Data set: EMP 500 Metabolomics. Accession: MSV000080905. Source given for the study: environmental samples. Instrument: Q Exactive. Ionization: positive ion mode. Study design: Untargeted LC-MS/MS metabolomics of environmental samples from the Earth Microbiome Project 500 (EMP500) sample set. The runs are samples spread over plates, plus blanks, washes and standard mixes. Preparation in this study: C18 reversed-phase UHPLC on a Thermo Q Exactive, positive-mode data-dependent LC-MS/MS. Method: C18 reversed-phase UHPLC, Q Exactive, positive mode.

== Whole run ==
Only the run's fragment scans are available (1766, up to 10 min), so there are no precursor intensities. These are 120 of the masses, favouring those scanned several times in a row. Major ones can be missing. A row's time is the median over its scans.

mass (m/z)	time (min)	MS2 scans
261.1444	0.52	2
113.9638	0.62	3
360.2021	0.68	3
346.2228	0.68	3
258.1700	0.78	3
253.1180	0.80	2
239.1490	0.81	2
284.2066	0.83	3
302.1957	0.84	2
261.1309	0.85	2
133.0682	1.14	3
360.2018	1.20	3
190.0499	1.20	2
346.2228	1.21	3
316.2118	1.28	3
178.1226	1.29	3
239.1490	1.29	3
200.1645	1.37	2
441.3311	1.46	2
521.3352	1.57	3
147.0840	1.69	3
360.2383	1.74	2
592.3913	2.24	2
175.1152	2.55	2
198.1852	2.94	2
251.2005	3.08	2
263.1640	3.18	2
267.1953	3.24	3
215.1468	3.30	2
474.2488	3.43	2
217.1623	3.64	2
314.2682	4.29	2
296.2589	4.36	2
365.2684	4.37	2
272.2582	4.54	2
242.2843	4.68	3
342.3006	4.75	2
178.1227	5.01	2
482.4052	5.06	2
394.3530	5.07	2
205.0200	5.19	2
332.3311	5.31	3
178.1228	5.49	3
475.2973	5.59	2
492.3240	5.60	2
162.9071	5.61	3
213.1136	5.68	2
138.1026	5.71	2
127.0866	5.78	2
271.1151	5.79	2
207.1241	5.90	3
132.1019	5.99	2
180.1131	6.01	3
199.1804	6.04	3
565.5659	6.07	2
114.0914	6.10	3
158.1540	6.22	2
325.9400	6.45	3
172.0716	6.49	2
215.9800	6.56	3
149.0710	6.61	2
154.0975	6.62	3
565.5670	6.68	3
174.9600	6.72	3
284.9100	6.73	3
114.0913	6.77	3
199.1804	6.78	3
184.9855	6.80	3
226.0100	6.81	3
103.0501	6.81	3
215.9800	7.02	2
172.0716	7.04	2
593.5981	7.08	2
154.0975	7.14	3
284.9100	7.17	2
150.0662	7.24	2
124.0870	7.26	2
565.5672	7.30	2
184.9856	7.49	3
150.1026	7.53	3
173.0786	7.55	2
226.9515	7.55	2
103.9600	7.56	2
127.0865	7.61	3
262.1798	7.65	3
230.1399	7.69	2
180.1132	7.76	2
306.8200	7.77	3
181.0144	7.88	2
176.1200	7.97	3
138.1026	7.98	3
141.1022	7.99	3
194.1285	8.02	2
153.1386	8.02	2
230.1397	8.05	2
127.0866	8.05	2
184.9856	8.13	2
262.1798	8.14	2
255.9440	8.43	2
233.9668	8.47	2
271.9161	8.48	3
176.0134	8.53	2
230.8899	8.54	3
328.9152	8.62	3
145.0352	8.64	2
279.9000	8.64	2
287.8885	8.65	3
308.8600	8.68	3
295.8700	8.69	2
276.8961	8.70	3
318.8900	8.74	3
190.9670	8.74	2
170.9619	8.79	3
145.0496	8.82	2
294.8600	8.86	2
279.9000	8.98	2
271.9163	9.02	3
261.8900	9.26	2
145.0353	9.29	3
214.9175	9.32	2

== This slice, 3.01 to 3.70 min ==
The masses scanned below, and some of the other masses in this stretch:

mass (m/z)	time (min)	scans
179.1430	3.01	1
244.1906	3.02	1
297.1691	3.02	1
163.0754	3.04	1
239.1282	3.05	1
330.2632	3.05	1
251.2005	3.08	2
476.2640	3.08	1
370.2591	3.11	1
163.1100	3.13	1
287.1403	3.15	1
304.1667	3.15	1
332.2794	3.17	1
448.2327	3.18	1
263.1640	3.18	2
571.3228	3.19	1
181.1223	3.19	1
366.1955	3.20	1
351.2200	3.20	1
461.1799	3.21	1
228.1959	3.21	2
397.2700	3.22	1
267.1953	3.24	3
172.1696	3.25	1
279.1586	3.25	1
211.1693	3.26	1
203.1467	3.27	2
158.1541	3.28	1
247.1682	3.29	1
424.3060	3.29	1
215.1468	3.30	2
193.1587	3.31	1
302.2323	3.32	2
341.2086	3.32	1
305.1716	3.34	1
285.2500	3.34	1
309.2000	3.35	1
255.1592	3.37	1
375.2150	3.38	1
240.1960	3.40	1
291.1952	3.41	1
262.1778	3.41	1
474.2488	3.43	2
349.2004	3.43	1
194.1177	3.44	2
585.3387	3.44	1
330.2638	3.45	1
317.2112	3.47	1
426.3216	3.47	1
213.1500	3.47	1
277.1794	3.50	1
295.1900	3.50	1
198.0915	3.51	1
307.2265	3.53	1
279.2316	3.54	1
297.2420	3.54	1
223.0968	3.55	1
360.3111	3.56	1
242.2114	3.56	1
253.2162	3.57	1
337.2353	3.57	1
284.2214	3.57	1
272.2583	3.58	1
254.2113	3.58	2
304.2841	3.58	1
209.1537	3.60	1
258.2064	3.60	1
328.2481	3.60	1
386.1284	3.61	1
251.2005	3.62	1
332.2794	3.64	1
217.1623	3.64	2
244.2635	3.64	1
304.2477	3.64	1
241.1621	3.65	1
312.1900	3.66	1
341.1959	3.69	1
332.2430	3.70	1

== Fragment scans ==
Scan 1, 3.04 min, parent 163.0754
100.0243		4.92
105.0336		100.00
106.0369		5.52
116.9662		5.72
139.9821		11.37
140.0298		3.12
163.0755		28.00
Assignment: The ion is C10H11O2+. Possibly formed in the source. Estimated probability 1.00.
Fragment ions:
- m/z 105.0336 C7H5O+ loss of C3H6O
- m/z 163.0755 C10H11O2+ (precursor)

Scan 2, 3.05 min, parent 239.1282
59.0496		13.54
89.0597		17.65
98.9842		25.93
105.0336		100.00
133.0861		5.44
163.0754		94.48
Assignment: Likely formula C13H18O4 ([M+H]+, ion C13H19O4+). Estimated probability 0.96.
Chance of each structure for C13H18O4 [M+H]+:
- 2-[2-(2-methoxyethoxy)ethoxy]-1-phenylethanone, COCCOCCOCC(=O)c1ccccc1, p=0.14
- 1-(2-hydroxypropoxy)propan-2-yl benzoate, CC(O)COCC(C)OC(=O)c1ccccc1, p=0.09
- not listed, p=0.77
Fragment ions:
- m/z 59.0496 C3H7O+ loss of C10H12O3
- m/z 89.0597 C4H9O2+ loss of C9H10O2
- m/z 105.0336 C7H5O+ loss of C6H14O3
- m/z 133.0861 C6H13O3+ loss of C7H6O
- m/z 163.0754 C10H11O2+ loss of C3H8O2

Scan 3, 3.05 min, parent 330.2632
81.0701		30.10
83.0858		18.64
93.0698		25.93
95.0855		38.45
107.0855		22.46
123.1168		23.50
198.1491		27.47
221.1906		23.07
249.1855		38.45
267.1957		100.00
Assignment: The ion is C18H36NO4+. Estimated probability 1.00.
Fragment ions:
- m/z 81.0701 C6H9+
- m/z 83.0858 C6H11+
- m/z 93.0698 C7H9+
- m/z 95.0855 C7H11+
- m/z 107.0855 C8H11+
- m/z 123.1168 C9H15+
- m/z 198.1491 C11H20NO2+ loss of C7H16O2
- m/z 221.1906 C15H25O+
- m/z 249.1855 C16H25O2+
- m/z 267.1957 C16H27O3+

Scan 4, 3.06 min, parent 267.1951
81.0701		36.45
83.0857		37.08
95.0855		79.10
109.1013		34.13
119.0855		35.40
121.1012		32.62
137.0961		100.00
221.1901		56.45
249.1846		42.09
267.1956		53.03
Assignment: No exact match. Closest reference: FA 18:2;O3 ([M+H-2H2O]+ 293.2111), shifted by -26.0157 (-C2H2). Ion formula C16H27O3+. Treat the relationship as a lead only.
Fragment ions:
- m/z 81.0701 C6H9+ loss of C10H18O3
- m/z 83.0857 C6H11+ loss of C10H16O3
- m/z 95.0855 C7H11+ loss of C9H16O3
- m/z 109.1013 C8H13+ loss of C8H14O3
- m/z 119.0855 C9H11+ loss of C7H16O3
- m/z 121.1012 C9H13+ loss of C7H14O3
- m/z 137.0961 C9H13O+ loss of C7H14O2
- m/z 221.1901 C15H25O+ loss of CH2O2
- m/z 249.1846 C16H25O2+ loss of H2O
- m/z 267.1956 C16H27O3+ (precursor)

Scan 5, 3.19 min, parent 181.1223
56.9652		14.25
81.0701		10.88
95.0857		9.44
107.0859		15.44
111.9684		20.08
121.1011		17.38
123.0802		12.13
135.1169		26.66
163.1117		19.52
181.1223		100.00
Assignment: Tentatively Dihydroactinidiolide, CC1(C)CCCC2(C)OC(=O)C=C12 (C11H16O2, [M+H]+). Estimated probability 0.61.
Chance of each structure for C11H16O2 [M+H]+:
- Dihydroactinidiolide, CC1(C)CCCC2(C)OC(=O)C=C12, p=0.61
- 3,4-dimethyl-1-oxaspiro[4.5]dec-3-en-2-one, CC1=C(C)C2(CCCCC2)OC1=O, p=0.07
- CC1=C(C)C2(C)CC(=O)OC2(C)C1, p=0.03
- not listed, p=0.29
Fragment ions:
- m/z 81.0701 C6H9+ loss of C5H8O2
- m/z 95.0857 C7H11+ loss of C4H6O2
- m/z 107.0859 C8H11+ loss of C3H6O2
- m/z 121.1011 C9H13+ loss of C2H4O2
- m/z 123.0802 C8H11O+ loss of C3H6O
- m/z 135.1169 C10H15+ loss of CH2O2
- m/z 163.1117 C11H15O+ loss of H2O
- m/z 181.1223 C11H17O2+ (precursor)

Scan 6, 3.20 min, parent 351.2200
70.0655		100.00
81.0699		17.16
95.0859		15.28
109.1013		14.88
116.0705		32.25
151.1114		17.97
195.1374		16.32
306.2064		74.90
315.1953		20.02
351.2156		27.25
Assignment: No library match. Formula: undetermined. Low-mass fragments fit 116.0705 C5H10NO2+, 109.1013 C8H13+, 95.0859 C7H11+, 81.0699 C6H9+, 70.0655 C4H8N+. Possible markers: 70.0655 (proline immonium).

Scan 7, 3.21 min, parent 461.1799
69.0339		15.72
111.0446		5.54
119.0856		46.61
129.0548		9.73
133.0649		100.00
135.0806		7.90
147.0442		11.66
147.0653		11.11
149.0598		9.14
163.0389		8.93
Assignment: Best ion formula, uncertain: C24H29O9+. Estimated probability 0.51.
Fragment ions:
- m/z 69.0339 C4H5O+
- m/z 111.0446 C6H7O2+
- m/z 119.0856 C9H11+
- m/z 129.0548 C6H9O3+
- m/z 133.0649 C9H9O+
- m/z 135.0806 C9H11O+
- m/z 147.0442 C9H7O2+
- m/z 147.0653 C6H11O4+
- m/z 149.0598 C9H9O2+
- m/z 163.0389 C9H7O3+

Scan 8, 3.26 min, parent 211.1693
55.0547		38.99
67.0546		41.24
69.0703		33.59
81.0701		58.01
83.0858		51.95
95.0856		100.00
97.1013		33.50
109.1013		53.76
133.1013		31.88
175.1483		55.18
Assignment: The ion is C13H23O2+. Estimated probability 1.00.
Fragment ions:
- m/z 55.0547 C4H7+ loss of C9H16O2
- m/z 67.0546 C5H7+ loss of C8H16O2
- m/z 69.0703 C5H9+ loss of C8H14O2
- m/z 81.0701 C6H9+ loss of C7H14O2
- m/z 83.0858 C6H11+ loss of C7H12O2
- m/z 95.0856 C7H11+ loss of C6H12O2
- m/z 97.1013 C7H13+ loss of C6H10O2
- m/z 109.1013 C8H13+ loss of C5H10O2
- m/z 133.1013 C10H13+
- m/z 175.1483 C13H19+ loss of 2 H2O

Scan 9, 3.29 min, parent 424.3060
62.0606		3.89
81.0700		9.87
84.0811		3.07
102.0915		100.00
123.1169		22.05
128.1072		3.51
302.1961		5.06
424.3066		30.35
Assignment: The ion is C24H42NO5+. Estimated probability 0.99.
Fragment ions:
- m/z 81.0700 C6H9+
- m/z 102.0915 C5H12NO+
- m/z 123.1169 C9H15+
- m/z 302.1961 C15H28NO5+ loss of C9H14
- m/z 424.3066 C24H42NO5+ (precursor)

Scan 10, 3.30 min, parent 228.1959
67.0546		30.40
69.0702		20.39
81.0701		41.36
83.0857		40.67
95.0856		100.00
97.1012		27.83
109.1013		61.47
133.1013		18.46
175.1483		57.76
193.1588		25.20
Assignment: The ion is C13H26NO2+. Estimated probability 1.00. Class: Fatty Acyls.
Fragment ions:
- m/z 67.0546 C5H7+ loss of C8H19NO2
- m/z 69.0702 C5H9+ loss of C8H17NO2
- m/z 81.0701 C6H9+ loss of C7H17NO2
- m/z 83.0857 C6H11+ loss of C7H15NO2
- m/z 95.0856 C7H11+ loss of C6H15NO2
- m/z 97.1012 C7H13+ loss of C6H13NO2
- m/z 109.1013 C8H13+ loss of C5H13NO2
- m/z 133.1013 C10H13+
- m/z 175.1483 C13H19+ loss of 2 H2O + NH3
- m/z 193.1588 C13H21O+ loss of H2O + NH3

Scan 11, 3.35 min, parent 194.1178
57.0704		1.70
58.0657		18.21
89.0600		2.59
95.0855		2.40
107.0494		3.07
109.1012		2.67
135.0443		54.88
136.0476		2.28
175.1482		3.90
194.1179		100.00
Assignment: The ion is C11H16NO2+. Estimated probability 1.00.
Fragment ions:
- m/z 58.0657 C3H8N+ loss of C8H8O2
- m/z 95.0855 C7H11+ loss of C4H5NO2
- m/z 107.0494 C7H7O+ loss of C4H9NO
- m/z 109.1012 C8H13+ loss of C3H3NO2
- m/z 135.0443 C8H7O2+ loss of C3H9N
- m/z 194.1179 C11H16NO2+ (precursor)

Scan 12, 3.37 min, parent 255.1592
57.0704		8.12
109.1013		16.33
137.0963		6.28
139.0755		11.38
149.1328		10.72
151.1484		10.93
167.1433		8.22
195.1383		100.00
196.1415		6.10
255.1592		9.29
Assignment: The ion is C14H23O4+. Estimated probability 0.99.
Fragment ions:
- m/z 57.0704 C4H9+ loss of C10H14O4
- m/z 109.1013 C8H13+ loss of C6H10O4
- m/z 137.0963 C9H13O+ loss of C5H10O3
- m/z 139.0755 C8H11O2+ loss of C6H12O2
- m/z 149.1328 C11H17+ loss of C3H6O4
- m/z 151.1484 C11H19+ loss of C3H4O4
- m/z 167.1433 C11H19O+ loss of C3H4O3
- m/z 195.1383 C12H19O2+ loss of C2H4O2
- m/z 255.1592 C14H23O4+ (precursor)

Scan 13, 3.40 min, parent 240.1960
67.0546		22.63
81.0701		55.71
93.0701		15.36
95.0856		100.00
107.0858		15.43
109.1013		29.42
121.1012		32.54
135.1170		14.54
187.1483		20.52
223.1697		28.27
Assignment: The ion is C14H26NO2+. Estimated probability 0.99.
Fragment ions:
- m/z 67.0546 C5H7+ loss of C9H19NO2
- m/z 81.0701 C6H9+ loss of C8H17NO2
- m/z 93.0701 C7H9+ loss of C7H17NO2
- m/z 95.0856 C7H11+ loss of C7H15NO2
- m/z 107.0858 C8H11+ loss of C6H15NO2
- m/z 109.1013 C8H13+ loss of C6H13NO2
- m/z 121.1012 C9H13+ loss of C5H13NO2
- m/z 135.1170 C10H15+ loss of C4H11NO2
- m/z 187.1483 C14H19+ loss of 2 H2O + NH3
- m/z 223.1697 C14H23O2+ loss of NH3

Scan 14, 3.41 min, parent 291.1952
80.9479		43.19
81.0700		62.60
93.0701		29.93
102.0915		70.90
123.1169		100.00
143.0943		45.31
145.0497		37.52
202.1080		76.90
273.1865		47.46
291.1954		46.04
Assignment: The ion is C18H27O3+. Estimated probability 0.99.
Fragment ions:
- m/z 81.0700 C6H9+
- m/z 93.0701 C7H9+ loss of C11H18O3
- m/z 123.1169 C9H15+ loss of C9H12O3
- m/z 273.1865 C18H25O2+ loss of H2O
- m/z 291.1954 C18H27O3+ (precursor)

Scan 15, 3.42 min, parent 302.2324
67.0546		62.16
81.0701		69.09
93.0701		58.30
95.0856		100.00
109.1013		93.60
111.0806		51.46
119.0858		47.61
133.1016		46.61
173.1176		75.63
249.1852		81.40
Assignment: Likely formula C16H28O4 ([M+NH4]+, ion C16H32NO4+). Estimated probability 0.99.
Fragment ions:
- m/z 67.0546 C5H7+
- m/z 81.0701 C6H9+
- m/z 93.0701 C7H9+
- m/z 95.0856 C7H11+
- m/z 109.1013 C8H13+ loss of C8H19NO4
- m/z 111.0806 C7H11O+ loss of C9H21NO3
- m/z 119.0858 C9H11+
- m/z 133.1016 C10H13+
- m/z 173.1176 C9H17O3+ loss of C7H15NO
- m/z 249.1852 C16H25O2+ loss of 2 H2O + NH3

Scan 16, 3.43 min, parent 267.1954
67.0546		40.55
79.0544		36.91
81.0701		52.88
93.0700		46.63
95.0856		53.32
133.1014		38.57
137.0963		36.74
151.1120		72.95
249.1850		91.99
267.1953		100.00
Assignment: Elutes with scan 15, and the two masses fit one molecule, C16H28O4, as [M+NH4]+ there and [M+H-H2O]+ here. The ion is then C16H27O3+.
Fragment ions:
- m/z 67.0546 C5H7+
- m/z 79.0544 C6H7+ loss of C10H20O3
- m/z 81.0701 C6H9+ loss of C10H18O3
- m/z 93.0700 C7H9+ loss of C9H18O3
- m/z 95.0856 C7H11+ loss of C9H16O3
- m/z 133.1014 C10H13+ loss of C6H14O3
- m/z 137.0963 C9H13O+ loss of C7H14O2
- m/z 151.1120 C10H15O+ loss of C6H12O2
- m/z 249.1850 C16H25O2+ loss of H2O
- m/z 267.1953 C16H27O3+ (precursor)

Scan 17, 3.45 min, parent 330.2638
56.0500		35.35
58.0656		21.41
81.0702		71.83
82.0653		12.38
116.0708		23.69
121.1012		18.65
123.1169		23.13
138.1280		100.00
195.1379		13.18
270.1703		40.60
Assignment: The ion is C18H36NO4+. Estimated probability 0.97.
Fragment ions:
- m/z 81.0702 C6H9+
- m/z 121.1012 C9H13+
- m/z 123.1169 C9H15+

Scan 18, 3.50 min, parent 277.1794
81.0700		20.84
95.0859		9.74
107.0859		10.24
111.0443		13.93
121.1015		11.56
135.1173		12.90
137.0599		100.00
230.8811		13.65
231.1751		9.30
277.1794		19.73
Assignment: The ion is C17H25O3+. Estimated probability 1.00.
Fragment ions:
- m/z 81.0700 C6H9+ loss of C11H16O3
- m/z 95.0859 C7H11+ loss of C10H14O3
- m/z 107.0859 C8H11+ loss of C9H14O3
- m/z 111.0443 C6H7O2+ loss of C11H18O
- m/z 121.1015 C9H13+ loss of C8H12O3
- m/z 135.1173 C10H15+ loss of C7H10O3
- m/z 137.0599 C8H9O2+ loss of C9H16O
- m/z 231.1751 C16H23O+ loss of CH2O2
- m/z 277.1794 C17H25O3+ (precursor)

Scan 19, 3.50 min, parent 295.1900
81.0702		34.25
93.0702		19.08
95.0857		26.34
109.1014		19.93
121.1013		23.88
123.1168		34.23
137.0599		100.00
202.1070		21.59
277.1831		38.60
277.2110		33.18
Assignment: The ion is C17H27O4+. Estimated probability 0.99.
Fragment ions:
- m/z 81.0702 C6H9+
- m/z 93.0702 C7H9+
- m/z 95.0857 C7H11+
- m/z 109.1014 C8H13+ loss of C9H14O4
- m/z 121.1013 C9H13+ loss of C8H14O4
- m/z 123.1168 C9H15+ loss of C8H12O4
- m/z 137.0599 C8H9O2+ loss of C9H18O2

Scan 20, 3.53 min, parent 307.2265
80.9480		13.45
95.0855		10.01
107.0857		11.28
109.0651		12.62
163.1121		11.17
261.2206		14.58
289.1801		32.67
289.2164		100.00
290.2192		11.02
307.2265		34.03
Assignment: The ion is C19H31O3+. Estimated probability 1.00.
Fragment ions:
- m/z 95.0855 C7H11+
- m/z 107.0857 C8H11+
- m/z 109.0651 C7H9O+ loss of C12H22O2
- m/z 163.1121 C11H15O+ loss of C8H16O2
- m/z 261.2206 C18H29O+ loss of CH2O2
- m/z 289.2164 C19H29O2+ loss of H2O
- m/z 307.2265 C19H31O3+ (precursor)

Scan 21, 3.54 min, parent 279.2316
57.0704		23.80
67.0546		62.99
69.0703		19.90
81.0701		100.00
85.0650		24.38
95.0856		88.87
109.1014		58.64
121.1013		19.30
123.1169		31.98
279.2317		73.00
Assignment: The ion is C18H31O2+. Estimated probability 1.00. Class: Fatty Acyls.
Fragment ions:
- m/z 57.0704 C4H9+
- m/z 67.0546 C5H7+
- m/z 69.0703 C5H9+
- m/z 81.0701 C6H9+ loss of C12H22O2
- m/z 85.0650 C5H9O+ loss of C13H22O
- m/z 95.0856 C7H11+ loss of C11H20O2
- m/z 109.1014 C8H13+ loss of C10H18O2
- m/z 121.1013 C9H13+ loss of C9H18O2
- m/z 123.1169 C9H15+ loss of C9H16O2
- m/z 279.2317 C18H31O2+ (precursor)

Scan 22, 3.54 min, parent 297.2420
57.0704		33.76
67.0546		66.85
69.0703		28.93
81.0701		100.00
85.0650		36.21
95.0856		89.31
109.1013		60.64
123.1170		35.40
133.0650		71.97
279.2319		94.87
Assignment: The ion is C18H33O3+. Estimated probability 1.00.
Fragment ions:
- m/z 57.0704 C4H9+
- m/z 67.0546 C5H7+
- m/z 69.0703 C5H9+
- m/z 81.0701 C6H9+
- m/z 85.0650 C5H9O+
- m/z 95.0856 C7H11+
- m/z 109.1013 C8H13+ loss of C10H20O3
- m/z 123.1170 C9H15+ loss of C9H18O3
- m/z 133.0650 C9H9O+
- m/z 279.2319 C18H31O2+ loss of H2O

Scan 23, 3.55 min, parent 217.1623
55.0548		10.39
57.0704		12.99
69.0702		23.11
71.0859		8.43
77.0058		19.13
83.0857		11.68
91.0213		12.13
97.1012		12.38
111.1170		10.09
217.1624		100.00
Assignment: Likely formula C12H24OS ([M+H]+, ion C12H25OS+). Estimated probability 0.92.
Chance of each structure for C12H24OS [M+H]+:
- CCCCCCCCCCCC=S=O (in silico), p=0.10
- not listed, p=0.90
Fragment ions:
- m/z 55.0548 C4H7+ loss of C8H18OS
- m/z 57.0704 C4H9+ loss of C8H16OS
- m/z 69.0702 C5H9+ loss of C7H16OS
- m/z 71.0859 C5H11+ loss of C7H14OS
- m/z 77.0058 C2H5OS+ loss of C10H20
- m/z 83.0857 C6H11+ loss of C6H14OS
- m/z 91.0213 C3H7OS+ loss of C9H18
- m/z 97.1012 C7H13+ loss of C5H12OS
- m/z 111.1170 C8H15+ loss of C4H10OS
- m/z 217.1624 C12H25OS+ (precursor)

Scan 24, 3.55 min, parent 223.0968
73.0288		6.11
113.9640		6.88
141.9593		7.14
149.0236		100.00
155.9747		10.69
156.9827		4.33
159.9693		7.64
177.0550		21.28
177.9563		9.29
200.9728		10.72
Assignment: C12H14O4, seen as [M+H]+; assigned to Diethyl phthalate, CCOC(=O)c1ccccc1C(=O)OCC. Estimated probability 0.93.
Chance of each structure for C12H14O4 [M+H]+:
- Diethyl phthalate, CCOC(=O)c1ccccc1C(=O)OCC, p=0.93
- not listed, p=0.07
Fragment ions:
- m/z 73.0288 C3H5O2+ loss of C9H10O2
- m/z 149.0236 C8H5O3+ loss of C4H10O
- m/z 177.0550 C10H9O3+ loss of C2H6O

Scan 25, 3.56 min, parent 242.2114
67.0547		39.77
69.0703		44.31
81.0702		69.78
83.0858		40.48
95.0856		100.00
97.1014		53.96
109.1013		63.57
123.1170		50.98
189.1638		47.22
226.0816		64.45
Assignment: The ion is C14H28NO2+. Estimated probability 1.00.
Fragment ions:
- m/z 67.0547 C5H7+ loss of C9H21NO2
- m/z 69.0703 C5H9+ loss of C9H19NO2
- m/z 81.0702 C6H9+ loss of C8H19NO2
- m/z 83.0858 C6H11+ loss of C8H17NO2
- m/z 95.0856 C7H11+ loss of C7H17NO2
- m/z 97.1014 C7H13+ loss of C7H15NO2
- m/z 109.1013 C8H13+ loss of C6H15NO2
- m/z 123.1170 C9H15+ loss of C5H13NO2
- m/z 189.1638 C14H21+ loss of 2 H2O + NH3

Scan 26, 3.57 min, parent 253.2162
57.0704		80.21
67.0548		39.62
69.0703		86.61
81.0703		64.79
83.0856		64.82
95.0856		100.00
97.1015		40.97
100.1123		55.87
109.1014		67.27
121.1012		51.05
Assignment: The ion is C16H29O2+. Estimated probability 1.00. Class: Fatty Acyls.
Fragment ions:
- m/z 57.0704 C4H9+ loss of C12H20O2
- m/z 67.0548 C5H7+ loss of C11H22O2
- m/z 69.0703 C5H9+ loss of C11H20O2
- m/z 81.0703 C6H9+ loss of C10H20O2
- m/z 83.0856 C6H11+ loss of C10H18O2
- m/z 95.0856 C7H11+ loss of C9H18O2
- m/z 97.1015 C7H13+ loss of C9H16O2
- m/z 109.1014 C8H13+ loss of C8H16O2
- m/z 121.1012 C9H13+ loss of C7H16O2

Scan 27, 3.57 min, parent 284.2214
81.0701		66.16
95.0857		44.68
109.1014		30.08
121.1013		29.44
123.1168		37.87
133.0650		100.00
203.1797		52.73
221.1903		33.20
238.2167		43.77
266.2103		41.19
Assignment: The ion is C16H30NO3+. Estimated probability 1.00.
Fragment ions:
- m/z 81.0701 C6H9+
- m/z 95.0857 C7H11+ loss of C9H19NO3
- m/z 109.1014 C8H13+ loss of C8H17NO3
- m/z 121.1013 C9H13+ loss of C7H17NO3
- m/z 123.1168 C9H15+ loss of C7H15NO3
- m/z 133.0650 C9H9O+
- m/z 203.1797 C15H23+
- m/z 221.1903 C15H25O+ loss of CH5NO2
- m/z 238.2167 C15H28NO+ loss of CH2O2
- m/z 266.2103 C16H28NO2+ loss of H2O

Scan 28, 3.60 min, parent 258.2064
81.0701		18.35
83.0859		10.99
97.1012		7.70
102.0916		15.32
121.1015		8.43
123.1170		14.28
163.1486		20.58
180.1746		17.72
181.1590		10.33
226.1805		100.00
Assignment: Likely formula C14H27NO3 ([M+H]+, ion C14H28NO3+). Estimated probability 0.96.
Chance of each structure for C14H27NO3 [M+H]+:
- COC(=O)CCCCCCCCCCCC(N)=O (in silico), p=0.09
- 14-amino-14-oxotetradecanoic acid, NC(=O)CCCCCCCCCCCCC(=O)O (in silico), p=0.03
- not listed, p=0.88
Fragment ions:
- m/z 81.0701 C6H9+ loss of C8H19NO3
- m/z 83.0859 C6H11+ loss of C8H17NO3
- m/z 97.1012 C7H13+ loss of C7H15NO3
- m/z 102.0916 C5H12NO+ loss of C9H16O2
- m/z 121.1015 C9H13+
- m/z 123.1170 C9H15+ loss of C5H13NO3
- m/z 163.1486 C12H19+
- m/z 180.1746 C12H22N+ loss of C2H6O3
- m/z 181.1590 C12H21O+ loss of C2H7NO2
- m/z 226.1805 C13H24NO2+ loss of CH4O

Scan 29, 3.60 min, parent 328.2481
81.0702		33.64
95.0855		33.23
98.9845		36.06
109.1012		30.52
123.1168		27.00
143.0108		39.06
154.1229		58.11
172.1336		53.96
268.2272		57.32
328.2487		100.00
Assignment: The ion is C18H34NO4+. Estimated probability 0.99.
Fragment ions:
- m/z 81.0702 C6H9+
- m/z 95.0855 C7H11+
- m/z 109.1012 C8H13+
- m/z 123.1168 C9H15+
- m/z 154.1229 C9H16NO+ loss of C9H18O3
- m/z 172.1336 C9H18NO2+ loss of C9H16O2
- m/z 268.2272 C16H30NO2+ loss of C2H4O2
- m/z 328.2487 C18H34NO4+ (precursor)

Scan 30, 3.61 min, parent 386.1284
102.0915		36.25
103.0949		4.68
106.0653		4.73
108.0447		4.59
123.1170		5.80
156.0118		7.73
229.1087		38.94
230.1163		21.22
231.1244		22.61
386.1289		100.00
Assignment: Likely formula C18H19N5O3S ([M+H]+, ion C18H20N5O3S+). Estimated probability 0.93.
Chance of each structure for C18H19N5O3S [M+H]+:
- Nc1ccc(S(=O)(=O)Nc2nc3ccccc3nc2N2CCOCC2)cc1, p=0.41
- not listed, p=0.59
Fragment ions:
- m/z 102.0915 C5H12NO+
- m/z 106.0653 C7H8N+
- m/z 108.0447 C6H6NO+
- m/z 123.1170 C9H15+
- m/z 156.0118 C6H6NO2S+
- m/z 229.1087 C12H13N4O+ loss of C6H7NO2S
- m/z 230.1163 C12H14N4O+•
- m/z 231.1244 C12H15N4O+ loss of C6H5NO2S
- m/z 386.1289 C18H20N5O3S+ (precursor)

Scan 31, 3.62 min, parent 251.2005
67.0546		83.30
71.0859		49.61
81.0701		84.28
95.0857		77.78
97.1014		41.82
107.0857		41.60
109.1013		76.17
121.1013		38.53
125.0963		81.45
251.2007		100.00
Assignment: The ion is C16H27O2+. Estimated probability 1.00.
Fragment ions:
- m/z 67.0546 C5H7+ loss of C11H20O2
- m/z 71.0859 C5H11+ loss of C11H16O2
- m/z 81.0701 C6H9+ loss of C10H18O2
- m/z 95.0857 C7H11+ loss of C9H16O2
- m/z 97.1014 C7H13+ loss of C9H14O2
- m/z 107.0857 C8H11+ loss of C8H16O2
- m/z 109.1013 C8H13+ loss of C8H14O2
- m/z 121.1013 C9H13+ loss of C7H14O2
- m/z 125.0963 C8H13O+ loss of C8H14O
- m/z 251.2007 C16H27O2+ (precursor)

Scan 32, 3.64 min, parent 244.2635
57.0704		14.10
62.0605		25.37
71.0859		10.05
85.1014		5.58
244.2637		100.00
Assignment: Likely formula C15H33NO ([M+H]+, ion C15H34NO+). Estimated probability 0.99.
Chance of each structure for C15H33NO [M+H]+:
- 2-(tridecan-2-ylamino)ethanol, CCCCCCCCCCCC(C)NCCO, p=0.16
- not listed, p=0.84
Fragment ions:
- m/z 57.0704 C4H9+ loss of C11H25NO
- m/z 62.0605 C2H8NO+ loss of C13H26
- m/z 71.0859 C5H11+ loss of C10H23NO
- m/z 85.1014 C6H13+ loss of C9H21NO
- m/z 244.2637 C15H34NO+ (precursor)

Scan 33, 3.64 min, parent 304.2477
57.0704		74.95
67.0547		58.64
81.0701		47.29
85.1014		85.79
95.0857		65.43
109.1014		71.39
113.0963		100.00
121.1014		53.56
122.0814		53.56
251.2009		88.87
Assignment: Best ion formula, uncertain: C16H34NO4+. Estimated probability 0.81.
Fragment ions:
- m/z 57.0704 C4H9+
- m/z 67.0547 C5H7+
- m/z 81.0701 C6H9+
- m/z 85.1014 C6H13+
- m/z 95.0857 C7H11+
- m/z 109.1014 C8H13+
- m/z 113.0963 C7H13O+ loss of C9H21NO3
- m/z 121.1014 C9H13+
- m/z 122.0814 C4H12NO3+ loss of C12H22O
- m/z 251.2009 C16H27O2+ loss of 2 H2O + NH3

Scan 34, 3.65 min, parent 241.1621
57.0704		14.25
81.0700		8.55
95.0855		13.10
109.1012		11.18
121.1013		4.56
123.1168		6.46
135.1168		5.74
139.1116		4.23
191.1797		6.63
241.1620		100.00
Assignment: Likely formula C14H24OS ([M+H]+, ion C14H25OS+). Estimated probability 0.83.
Fragment ions:
- m/z 57.0704 C4H9+ loss of C10H16OS
- m/z 81.0700 C6H9+ loss of C8H16OS
- m/z 95.0855 C7H11+ loss of C7H14OS
- m/z 109.1012 C8H13+ loss of C6H12OS
- m/z 121.1013 C9H13+ loss of C5H12OS
- m/z 123.1168 C9H15+ loss of C5H10OS
- m/z 135.1168 C10H15+ loss of C4H10OS
- m/z 139.1116 C9H15O+ loss of C5H10S
- m/z 191.1797 C14H23+ loss of H2OS
- m/z 241.1620 C14H25OS+ (precursor)

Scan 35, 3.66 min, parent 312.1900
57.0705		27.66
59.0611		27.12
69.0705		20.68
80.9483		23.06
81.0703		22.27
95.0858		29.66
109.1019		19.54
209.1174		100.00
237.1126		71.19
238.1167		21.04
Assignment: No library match. Candidate ion formulas, none certain: C15H26N3O4+ 0.63. If right, neutral C15H25N3O4, [M+H]+. Under C15H26N3O4+: assigned product ions: 237.1126 C13H17O4+, 209.1174 C12H17O3+, 109.1019 C8H13+, 95.0858 C7H11+, 81.0703 C6H9+, 69.0705 C5H9+, 59.0611 C2H7N2+, 57.0705 C4H9+.

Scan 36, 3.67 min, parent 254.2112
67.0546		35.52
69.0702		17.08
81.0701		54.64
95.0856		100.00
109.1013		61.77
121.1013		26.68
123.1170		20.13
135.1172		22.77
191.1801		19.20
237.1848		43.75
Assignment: The ion is C15H28NO2+. Estimated probability 1.00.
Fragment ions:
- m/z 67.0546 C5H7+ loss of C10H21NO2
- m/z 69.0702 C5H9+ loss of C10H19NO2
- m/z 81.0701 C6H9+ loss of C9H19NO2
- m/z 95.0856 C7H11+ loss of C8H17NO2
- m/z 109.1013 C8H13+ loss of C7H15NO2
- m/z 121.1013 C9H13+ loss of C6H15NO2
- m/z 123.1170 C9H15+ loss of C6H13NO2
- m/z 135.1172 C10H15+ loss of C5H13NO2
- m/z 191.1801 C14H23+ loss of CH5NO2
- m/z 237.1848 C15H25O2+ loss of NH3

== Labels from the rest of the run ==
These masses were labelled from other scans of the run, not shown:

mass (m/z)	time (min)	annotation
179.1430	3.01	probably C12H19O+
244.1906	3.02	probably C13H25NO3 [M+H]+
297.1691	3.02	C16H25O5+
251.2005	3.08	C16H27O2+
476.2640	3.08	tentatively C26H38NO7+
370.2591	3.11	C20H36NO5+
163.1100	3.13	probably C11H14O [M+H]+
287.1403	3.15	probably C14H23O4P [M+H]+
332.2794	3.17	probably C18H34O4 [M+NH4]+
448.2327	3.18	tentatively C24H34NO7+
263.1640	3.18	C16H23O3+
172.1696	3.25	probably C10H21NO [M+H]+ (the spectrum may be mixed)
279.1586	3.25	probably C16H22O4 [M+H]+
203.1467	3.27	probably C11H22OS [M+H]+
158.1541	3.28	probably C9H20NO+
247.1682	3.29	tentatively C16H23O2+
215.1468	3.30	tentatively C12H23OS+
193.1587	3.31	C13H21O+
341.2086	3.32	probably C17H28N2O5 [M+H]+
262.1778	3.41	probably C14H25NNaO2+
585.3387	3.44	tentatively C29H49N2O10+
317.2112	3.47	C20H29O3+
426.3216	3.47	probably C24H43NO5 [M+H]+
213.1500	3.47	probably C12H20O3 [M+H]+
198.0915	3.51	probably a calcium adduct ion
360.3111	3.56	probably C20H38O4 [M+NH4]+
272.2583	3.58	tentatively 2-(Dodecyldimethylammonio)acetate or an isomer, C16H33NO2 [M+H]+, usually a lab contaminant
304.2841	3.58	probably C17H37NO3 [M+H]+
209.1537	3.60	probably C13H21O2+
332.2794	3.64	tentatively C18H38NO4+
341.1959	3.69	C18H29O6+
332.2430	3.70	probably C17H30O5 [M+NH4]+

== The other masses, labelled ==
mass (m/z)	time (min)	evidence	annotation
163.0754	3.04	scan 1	C10H11O2+
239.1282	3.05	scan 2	probably C13H18O4 [M+H]+
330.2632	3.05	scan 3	C18H36NO4+
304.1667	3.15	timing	probably [M+NH4]+ of the molecule that gives 287.1403 (C14H23O4P)
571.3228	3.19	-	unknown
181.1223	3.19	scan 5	tentatively Dihydroactinidiolide, C11H16O2 [M+H]+
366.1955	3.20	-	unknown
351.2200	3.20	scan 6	unknown
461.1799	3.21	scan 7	tentatively C24H29O9+
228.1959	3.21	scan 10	C13H26NO2+
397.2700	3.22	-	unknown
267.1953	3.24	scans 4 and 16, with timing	probably [M+H-H2O]+ of the molecule that gives 302.2323 (C16H28O4)
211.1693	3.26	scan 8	C13H23O2+
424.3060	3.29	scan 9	C24H42NO5+
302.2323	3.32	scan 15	probably C16H28O4 [M+NH4]+
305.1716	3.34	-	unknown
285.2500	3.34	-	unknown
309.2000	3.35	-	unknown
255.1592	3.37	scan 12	C14H23O4+
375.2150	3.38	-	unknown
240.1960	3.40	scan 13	C14H26NO2+
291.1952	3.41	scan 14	C18H27O3+
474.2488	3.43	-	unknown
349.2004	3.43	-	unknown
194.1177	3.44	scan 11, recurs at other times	C11H16NO2+ (perhaps background, or a peak's tail)
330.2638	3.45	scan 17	C18H36NO4+
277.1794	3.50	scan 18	C17H25O3+
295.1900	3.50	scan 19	C17H27O4+
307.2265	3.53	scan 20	C19H31O3+
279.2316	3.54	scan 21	C18H31O2+
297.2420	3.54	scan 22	C18H33O3+
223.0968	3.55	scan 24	Diethyl phthalate, C12H14O4 [M+H]+, usually a lab contaminant
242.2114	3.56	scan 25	C14H28NO2+
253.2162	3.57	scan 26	C16H29O2+
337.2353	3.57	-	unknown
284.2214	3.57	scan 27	C16H30NO3+
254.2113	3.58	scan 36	C15H28NO2+
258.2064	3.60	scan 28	probably C14H27NO3 [M+H]+
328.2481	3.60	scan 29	C18H34NO4+
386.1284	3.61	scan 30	probably C18H19N5O3S [M+H]+
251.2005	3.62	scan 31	C16H27O2+
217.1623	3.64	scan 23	probably C12H24OS [M+H]+
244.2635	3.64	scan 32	probably C15H33NO [M+H]+
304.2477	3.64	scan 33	tentatively C16H34NO4+
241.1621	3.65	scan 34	probably C14H24OS [M+H]+
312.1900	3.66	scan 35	unknown

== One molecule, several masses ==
- At 3.15 min, 2 masses probably come from one molecule, C14H23O4P: 287.1403 [M+H]+ and 304.1667 [M+NH4]+.
- At 3.32 min, 2 masses probably come from one molecule, C16H28O4: 302.2323 [M+NH4]+ and 267.1953 [M+H-H2O]+.